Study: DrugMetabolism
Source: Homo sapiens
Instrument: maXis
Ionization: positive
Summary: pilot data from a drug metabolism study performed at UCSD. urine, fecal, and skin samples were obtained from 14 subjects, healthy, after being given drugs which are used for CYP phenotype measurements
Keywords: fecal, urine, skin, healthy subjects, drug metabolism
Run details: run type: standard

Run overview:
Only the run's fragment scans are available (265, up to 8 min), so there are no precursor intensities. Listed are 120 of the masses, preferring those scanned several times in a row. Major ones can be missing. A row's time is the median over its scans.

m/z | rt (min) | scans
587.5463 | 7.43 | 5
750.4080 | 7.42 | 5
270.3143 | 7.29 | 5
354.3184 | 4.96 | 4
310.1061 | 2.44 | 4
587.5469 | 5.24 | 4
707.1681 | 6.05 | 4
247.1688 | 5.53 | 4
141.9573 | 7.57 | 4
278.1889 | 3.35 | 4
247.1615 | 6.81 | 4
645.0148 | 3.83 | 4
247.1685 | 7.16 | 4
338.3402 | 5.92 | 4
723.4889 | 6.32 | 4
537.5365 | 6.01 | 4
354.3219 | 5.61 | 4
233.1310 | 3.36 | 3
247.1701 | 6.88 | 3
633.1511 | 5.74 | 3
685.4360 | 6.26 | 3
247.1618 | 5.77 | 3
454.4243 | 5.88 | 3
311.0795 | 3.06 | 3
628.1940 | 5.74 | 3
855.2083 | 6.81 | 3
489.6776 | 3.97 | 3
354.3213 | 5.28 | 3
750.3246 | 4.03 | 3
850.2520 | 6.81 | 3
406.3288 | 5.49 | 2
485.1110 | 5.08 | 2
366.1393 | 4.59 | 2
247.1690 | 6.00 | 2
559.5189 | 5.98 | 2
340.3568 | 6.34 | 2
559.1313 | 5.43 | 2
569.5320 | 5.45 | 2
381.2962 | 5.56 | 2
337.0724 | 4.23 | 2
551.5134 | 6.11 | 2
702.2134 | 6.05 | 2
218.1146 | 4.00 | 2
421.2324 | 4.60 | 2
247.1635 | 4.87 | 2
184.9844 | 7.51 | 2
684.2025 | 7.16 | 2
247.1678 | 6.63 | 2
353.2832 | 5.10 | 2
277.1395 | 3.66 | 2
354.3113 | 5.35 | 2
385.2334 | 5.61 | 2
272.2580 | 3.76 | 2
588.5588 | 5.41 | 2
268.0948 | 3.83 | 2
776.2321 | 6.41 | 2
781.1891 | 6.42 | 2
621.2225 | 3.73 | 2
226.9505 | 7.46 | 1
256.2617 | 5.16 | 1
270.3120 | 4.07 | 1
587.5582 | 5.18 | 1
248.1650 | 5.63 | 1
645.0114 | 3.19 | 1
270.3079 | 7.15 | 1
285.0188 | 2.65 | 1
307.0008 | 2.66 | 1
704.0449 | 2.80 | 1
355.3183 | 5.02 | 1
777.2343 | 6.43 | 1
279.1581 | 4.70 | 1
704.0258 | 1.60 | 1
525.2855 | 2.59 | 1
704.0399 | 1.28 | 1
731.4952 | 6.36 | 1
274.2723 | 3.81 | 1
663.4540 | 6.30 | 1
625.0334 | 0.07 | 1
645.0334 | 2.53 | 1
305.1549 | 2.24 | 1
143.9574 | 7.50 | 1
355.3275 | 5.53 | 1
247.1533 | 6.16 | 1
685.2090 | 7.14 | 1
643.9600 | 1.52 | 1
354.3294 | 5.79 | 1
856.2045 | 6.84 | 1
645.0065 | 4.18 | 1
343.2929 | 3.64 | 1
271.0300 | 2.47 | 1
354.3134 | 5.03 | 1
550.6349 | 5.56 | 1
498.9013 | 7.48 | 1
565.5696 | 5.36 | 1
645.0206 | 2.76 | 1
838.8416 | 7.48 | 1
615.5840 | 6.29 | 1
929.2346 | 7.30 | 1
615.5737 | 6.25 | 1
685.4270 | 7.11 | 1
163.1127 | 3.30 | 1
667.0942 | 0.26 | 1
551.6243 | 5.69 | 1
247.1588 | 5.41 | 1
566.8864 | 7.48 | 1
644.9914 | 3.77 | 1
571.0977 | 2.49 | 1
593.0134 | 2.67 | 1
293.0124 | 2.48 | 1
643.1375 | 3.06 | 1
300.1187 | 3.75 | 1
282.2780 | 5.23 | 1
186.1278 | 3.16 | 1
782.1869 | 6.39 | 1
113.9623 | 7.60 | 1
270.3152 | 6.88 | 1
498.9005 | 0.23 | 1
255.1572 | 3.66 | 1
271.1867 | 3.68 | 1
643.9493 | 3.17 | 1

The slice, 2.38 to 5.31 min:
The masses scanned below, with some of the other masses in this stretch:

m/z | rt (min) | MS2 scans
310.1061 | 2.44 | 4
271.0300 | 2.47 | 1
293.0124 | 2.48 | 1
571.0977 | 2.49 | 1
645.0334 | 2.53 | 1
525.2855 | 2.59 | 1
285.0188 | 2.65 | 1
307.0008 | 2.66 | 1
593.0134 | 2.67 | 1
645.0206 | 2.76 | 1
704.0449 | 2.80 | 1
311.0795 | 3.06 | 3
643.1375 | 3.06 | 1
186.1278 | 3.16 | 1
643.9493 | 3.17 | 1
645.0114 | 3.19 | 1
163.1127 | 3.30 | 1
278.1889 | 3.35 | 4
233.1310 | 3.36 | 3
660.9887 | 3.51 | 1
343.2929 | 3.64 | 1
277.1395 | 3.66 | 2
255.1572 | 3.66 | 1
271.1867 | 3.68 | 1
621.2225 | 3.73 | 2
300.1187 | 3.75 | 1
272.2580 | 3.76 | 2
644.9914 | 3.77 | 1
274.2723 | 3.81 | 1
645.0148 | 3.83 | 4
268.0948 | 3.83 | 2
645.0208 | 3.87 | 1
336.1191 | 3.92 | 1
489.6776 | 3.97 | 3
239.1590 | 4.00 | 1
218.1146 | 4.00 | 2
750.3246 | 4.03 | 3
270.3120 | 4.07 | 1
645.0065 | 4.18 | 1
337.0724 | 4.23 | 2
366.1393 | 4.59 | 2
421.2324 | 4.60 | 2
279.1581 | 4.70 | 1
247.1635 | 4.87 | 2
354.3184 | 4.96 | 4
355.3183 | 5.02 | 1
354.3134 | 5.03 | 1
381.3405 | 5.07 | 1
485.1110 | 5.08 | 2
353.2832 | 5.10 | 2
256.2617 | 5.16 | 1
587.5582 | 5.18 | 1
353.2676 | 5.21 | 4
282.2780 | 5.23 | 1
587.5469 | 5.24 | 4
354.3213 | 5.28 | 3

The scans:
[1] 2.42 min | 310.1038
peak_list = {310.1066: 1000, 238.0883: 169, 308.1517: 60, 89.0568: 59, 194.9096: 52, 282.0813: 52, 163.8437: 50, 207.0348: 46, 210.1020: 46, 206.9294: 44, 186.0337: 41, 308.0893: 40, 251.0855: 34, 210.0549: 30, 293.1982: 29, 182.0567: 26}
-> Ion formula probably C18H16NO4+. This scan alone may not settle the call.

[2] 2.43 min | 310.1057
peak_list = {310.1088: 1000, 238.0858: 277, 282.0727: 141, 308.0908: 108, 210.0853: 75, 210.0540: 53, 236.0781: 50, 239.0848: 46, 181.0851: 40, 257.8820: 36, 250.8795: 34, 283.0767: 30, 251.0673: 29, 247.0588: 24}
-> Ion formula probably C18H16NO4+.

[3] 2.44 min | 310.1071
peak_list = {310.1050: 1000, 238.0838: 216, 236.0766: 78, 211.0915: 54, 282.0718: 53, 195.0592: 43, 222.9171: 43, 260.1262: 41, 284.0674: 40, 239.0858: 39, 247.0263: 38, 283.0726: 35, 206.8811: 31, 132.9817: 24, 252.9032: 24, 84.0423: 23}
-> Ion formula probably C18H16NO4+. This scan alone may not settle the call.

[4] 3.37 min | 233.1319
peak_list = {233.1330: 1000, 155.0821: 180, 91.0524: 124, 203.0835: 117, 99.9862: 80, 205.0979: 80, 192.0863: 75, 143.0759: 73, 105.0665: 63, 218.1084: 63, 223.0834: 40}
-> Ion formula probably C18H17+.

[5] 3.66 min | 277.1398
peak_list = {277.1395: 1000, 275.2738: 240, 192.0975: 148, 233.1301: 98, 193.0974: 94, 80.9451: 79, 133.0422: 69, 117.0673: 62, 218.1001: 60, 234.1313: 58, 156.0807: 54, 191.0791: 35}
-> The ion is C14H22NaO4+. Another ion of the same compound would help confirm this.

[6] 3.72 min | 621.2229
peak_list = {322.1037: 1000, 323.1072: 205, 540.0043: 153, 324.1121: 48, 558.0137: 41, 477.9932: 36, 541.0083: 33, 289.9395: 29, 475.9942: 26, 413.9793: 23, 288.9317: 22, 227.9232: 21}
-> Ion formula probably C34H34N2NaO8+.

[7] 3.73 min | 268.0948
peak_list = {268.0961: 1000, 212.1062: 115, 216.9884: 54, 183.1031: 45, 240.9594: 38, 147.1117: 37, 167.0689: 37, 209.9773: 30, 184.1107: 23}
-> Ion formula probably C16H14NO3+. This scan alone may not settle the call.

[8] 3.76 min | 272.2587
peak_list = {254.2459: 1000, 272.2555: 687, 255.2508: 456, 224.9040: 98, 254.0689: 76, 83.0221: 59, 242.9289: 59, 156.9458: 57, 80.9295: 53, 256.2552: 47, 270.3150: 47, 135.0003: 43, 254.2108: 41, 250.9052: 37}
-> Ion formula probably C16H34NO2+.
Chance of each structure for C16H33NO2 [M+H]+:
- 3-dehydrohexadecasphinganine, CCCCCCCCCCCCCC(=O)C(N)CO 0.13
- 14-(ethylamino)tetradecanoic acid, CCNCCCCCCCCCCCCCC(=O)O 0.03
- other 0.84

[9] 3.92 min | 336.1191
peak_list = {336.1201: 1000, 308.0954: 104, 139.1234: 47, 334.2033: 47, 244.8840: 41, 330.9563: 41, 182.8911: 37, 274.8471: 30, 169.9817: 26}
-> The ion is C18H19NNaO4+. Another ion of the same compound would help confirm this.

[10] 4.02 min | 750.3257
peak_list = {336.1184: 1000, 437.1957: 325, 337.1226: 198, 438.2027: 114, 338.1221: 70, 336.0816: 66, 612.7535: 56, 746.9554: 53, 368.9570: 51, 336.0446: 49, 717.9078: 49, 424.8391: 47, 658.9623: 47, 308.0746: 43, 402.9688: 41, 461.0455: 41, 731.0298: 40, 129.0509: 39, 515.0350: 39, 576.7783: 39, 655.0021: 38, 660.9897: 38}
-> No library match. Ranked ion formulas (unconfirmed): C44H48NO10+ 0.26.

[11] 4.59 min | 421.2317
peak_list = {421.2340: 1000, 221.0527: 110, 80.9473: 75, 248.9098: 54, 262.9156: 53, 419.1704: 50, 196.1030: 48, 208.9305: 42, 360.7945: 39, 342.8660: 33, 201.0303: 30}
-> Tentatively Tri(butoxyethyl)phosphate, CCCCOCCOP(=O)(OCCOCCCC)OCCOCCCC (C18H39O7P, [M+Na]+).

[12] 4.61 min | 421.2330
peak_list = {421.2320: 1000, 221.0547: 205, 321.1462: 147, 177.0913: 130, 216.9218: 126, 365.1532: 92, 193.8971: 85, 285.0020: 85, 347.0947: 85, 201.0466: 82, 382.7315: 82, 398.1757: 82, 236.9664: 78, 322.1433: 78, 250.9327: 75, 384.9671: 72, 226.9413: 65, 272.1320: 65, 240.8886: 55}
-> Tentatively Tri(butoxyethyl)phosphate, CCCCOCCOP(=O)(OCCOCCCC)OCCOCCCC (C18H39O7P, [M+Na]+).

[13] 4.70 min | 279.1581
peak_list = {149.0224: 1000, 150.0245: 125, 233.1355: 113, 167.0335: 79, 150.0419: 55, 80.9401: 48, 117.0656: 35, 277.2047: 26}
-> Likely formula C16H22O4 ([M+H]+, ion C16H23O4+). Likely class: Benzene and substituted derivatives. This scan alone may not settle the call.

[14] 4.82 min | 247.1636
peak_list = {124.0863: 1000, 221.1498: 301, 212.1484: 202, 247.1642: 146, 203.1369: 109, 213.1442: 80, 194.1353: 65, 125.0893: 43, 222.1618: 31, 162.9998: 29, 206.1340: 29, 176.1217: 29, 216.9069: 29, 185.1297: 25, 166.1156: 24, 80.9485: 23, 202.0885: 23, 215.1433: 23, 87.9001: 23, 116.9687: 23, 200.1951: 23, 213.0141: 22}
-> Ion formula probably C12H19N6+. This scan alone may not settle the call.

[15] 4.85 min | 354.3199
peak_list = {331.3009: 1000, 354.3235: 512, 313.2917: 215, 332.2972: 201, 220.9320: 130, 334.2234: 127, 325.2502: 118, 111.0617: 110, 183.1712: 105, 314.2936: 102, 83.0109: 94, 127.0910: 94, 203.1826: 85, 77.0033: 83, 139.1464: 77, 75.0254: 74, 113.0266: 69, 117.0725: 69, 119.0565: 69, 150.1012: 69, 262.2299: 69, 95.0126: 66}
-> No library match. No formula scored well. By mass alone: 139.1464 C10H19+, 95.0126 C5H3O2+.

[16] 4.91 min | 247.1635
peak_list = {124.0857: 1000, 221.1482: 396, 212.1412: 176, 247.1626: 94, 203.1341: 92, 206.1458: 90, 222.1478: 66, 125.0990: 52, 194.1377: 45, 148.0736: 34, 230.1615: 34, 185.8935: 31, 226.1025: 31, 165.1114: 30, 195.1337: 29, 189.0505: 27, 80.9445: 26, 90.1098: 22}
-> Ion formula probably C12H19N6+. This scan alone may not settle the call.

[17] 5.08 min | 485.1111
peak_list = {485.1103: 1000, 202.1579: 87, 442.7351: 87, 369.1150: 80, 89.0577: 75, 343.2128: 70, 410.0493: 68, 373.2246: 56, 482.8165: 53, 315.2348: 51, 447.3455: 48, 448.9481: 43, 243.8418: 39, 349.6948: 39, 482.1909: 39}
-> Ion formula probably C23H21F3N2NaO3S+. Another ion of the same compound would help confirm this.

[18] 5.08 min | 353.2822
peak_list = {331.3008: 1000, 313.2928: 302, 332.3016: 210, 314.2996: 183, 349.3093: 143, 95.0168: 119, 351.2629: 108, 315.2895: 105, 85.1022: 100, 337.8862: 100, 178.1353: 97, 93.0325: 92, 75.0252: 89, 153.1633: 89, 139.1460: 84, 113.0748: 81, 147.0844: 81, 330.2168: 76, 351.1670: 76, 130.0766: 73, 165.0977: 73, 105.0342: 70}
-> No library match. No formula scored well. By mass alone: 153.1633 C11H21+, 139.1460 C10H19+, 85.1022 C6H13+.

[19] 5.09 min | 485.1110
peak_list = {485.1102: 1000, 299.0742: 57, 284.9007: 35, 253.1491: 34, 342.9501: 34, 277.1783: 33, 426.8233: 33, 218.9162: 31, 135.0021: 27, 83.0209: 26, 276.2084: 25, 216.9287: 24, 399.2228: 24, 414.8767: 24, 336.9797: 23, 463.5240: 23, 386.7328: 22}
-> Ion formula probably C23H21F3N2NaO3S+. Another ion of the same compound would help confirm this.

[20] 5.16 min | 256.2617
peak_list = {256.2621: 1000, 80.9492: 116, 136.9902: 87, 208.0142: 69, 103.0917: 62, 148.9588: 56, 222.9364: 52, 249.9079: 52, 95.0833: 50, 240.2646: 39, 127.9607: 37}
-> Ion formula probably C16H34NO+. This scan alone may not settle the call.

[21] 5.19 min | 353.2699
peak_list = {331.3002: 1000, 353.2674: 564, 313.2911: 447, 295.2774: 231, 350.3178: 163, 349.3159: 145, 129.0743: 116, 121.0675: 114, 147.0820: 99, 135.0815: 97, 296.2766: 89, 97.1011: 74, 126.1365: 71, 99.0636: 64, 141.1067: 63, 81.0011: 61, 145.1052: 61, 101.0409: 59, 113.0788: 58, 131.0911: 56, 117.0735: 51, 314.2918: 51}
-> Ion formula probably C19H38NaO4+. Another ion of the same compound would help confirm this. Some main peaks are unassigned, so the spectrum may be mixed.

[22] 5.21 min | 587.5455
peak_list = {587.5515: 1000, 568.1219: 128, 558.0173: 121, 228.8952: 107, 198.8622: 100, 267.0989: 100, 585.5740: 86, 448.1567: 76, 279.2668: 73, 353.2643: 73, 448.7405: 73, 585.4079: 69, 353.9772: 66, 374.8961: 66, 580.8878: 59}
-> Ion formula probably C36H72N2NaO2+. Another ion of the same compound would help confirm this.

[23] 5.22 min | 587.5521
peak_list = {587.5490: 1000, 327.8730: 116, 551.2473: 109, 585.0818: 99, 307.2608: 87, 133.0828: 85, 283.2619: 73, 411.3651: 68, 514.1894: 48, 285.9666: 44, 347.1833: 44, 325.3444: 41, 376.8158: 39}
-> Ion formula probably C36H72N2NaO2+. Another ion of the same compound would help confirm this.

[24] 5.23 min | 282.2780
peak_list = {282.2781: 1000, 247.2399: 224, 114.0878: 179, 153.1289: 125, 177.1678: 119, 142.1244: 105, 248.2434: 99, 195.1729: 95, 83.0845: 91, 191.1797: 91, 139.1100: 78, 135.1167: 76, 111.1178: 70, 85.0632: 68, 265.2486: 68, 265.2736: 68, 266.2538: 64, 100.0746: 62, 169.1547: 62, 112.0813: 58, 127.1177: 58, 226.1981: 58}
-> Assigned ions: 247.2399 C18H31+, 195.1729 C13H23O+. Likely formula C18H35NO ([M+H]+, ion C18H36NO+).

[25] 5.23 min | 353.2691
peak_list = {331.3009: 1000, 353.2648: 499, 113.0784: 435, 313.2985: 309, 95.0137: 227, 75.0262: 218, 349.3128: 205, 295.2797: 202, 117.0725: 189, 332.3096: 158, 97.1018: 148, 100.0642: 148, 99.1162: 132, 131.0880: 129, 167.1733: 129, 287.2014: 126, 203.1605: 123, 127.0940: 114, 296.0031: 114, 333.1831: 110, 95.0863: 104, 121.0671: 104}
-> Ion formula probably C19H38NaO4+. Another ion of the same compound would help confirm this. Some main peaks are unassigned, so the spectrum may be mixed.

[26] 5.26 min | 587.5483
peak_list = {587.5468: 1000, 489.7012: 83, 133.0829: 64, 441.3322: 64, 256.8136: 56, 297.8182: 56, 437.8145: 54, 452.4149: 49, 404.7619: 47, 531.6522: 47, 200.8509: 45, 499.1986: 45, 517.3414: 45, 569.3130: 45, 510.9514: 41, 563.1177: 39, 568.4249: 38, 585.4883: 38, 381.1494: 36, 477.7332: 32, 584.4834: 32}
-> Ion formula probably C36H72N2NaO2+. Another ion of the same compound would help confirm this.

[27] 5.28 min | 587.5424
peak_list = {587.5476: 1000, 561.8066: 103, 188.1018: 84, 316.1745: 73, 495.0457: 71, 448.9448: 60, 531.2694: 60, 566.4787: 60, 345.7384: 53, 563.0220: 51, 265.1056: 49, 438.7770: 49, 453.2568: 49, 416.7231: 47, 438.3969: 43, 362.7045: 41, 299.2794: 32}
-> The ion is C36H72N2NaO2+. Another ion of the same compound would help confirm this.

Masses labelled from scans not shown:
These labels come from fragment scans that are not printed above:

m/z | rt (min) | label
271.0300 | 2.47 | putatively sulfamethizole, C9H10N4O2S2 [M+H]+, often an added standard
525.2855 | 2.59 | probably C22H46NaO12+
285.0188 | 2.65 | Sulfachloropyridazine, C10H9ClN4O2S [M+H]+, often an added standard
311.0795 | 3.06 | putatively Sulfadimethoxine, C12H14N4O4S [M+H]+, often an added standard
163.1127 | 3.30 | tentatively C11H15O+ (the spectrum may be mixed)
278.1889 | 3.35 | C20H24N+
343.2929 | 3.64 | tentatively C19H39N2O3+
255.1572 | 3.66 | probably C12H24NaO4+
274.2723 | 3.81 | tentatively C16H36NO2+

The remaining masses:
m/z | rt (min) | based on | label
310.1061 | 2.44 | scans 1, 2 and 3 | tentatively C18H16NO4+
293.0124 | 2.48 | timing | probably [M+Na]+ of the molecule that gives 271.0300 (putatively sulfamethizole), often an added standard
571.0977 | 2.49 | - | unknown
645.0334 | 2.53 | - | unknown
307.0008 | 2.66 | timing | probably [M+Na]+ of the molecule that gives 285.0188 (Sulfachloropyridazine), often an added standard
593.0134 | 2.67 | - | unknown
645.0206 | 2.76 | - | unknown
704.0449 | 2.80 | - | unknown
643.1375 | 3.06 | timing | probably [2M+Na]+ of the molecule that gives 311.0795 (putatively Sulfadimethoxine), often an added standard
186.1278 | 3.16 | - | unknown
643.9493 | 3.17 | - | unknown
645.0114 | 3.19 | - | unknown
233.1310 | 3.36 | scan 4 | tentatively C18H17+
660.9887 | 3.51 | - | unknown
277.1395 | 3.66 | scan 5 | probably C14H22NaO4+
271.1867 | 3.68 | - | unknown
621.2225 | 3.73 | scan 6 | tentatively C34H34N2NaO8+
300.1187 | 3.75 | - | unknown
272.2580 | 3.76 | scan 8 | tentatively C16H34NO2+
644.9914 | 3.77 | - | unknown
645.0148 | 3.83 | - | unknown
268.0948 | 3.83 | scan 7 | tentatively C16H14NO3+
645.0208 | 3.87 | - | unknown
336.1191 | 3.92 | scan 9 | probably C18H19NNaO4+
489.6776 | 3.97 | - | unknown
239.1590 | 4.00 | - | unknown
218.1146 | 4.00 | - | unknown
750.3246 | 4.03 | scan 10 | unknown
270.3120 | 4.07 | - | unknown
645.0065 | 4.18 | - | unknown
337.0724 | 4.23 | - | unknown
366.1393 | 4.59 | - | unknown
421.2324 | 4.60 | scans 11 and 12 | tentatively Tri(butoxyethyl)phosphate, C18H39O7P [M+Na]+, usually a lab contaminant
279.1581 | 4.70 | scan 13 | probably C16H22O4 [M+H]+
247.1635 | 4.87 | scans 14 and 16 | tentatively C12H19N6+
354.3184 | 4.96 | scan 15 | unknown
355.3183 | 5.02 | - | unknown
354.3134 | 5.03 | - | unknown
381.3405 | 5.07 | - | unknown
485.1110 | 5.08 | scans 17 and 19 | tentatively C23H21F3N2NaO3S+
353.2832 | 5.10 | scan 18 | unknown
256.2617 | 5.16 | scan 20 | tentatively C16H34NO+
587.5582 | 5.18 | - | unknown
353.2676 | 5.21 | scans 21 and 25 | tentatively C19H38NaO4+ (the spectrum may be mixed)
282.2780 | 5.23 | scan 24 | probably C18H35NO [M+H]+
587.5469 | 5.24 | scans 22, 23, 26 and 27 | tentatively C36H72N2NaO2+
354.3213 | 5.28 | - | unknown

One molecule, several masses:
- At 2.47 min, 2 masses probably come from one molecule, putatively sulfamethizole (C9H10N4O2S2), often an added standard: 271.0300 [M+H]+ and 293.0124 [M+Na]+.
- At 2.65 min, 2 masses probably come from one molecule, Sulfachloropyridazine (C10H9ClN4O2S), often an added standard: 285.0188 [M+H]+ and 307.0008 [M+Na]+.
- At 3.06 min, 2 masses probably come from one molecule, putatively Sulfadimethoxine (C12H14N4O4S), often an added standard: 311.0795 [M+H]+ and 643.1375 [2M+Na]+.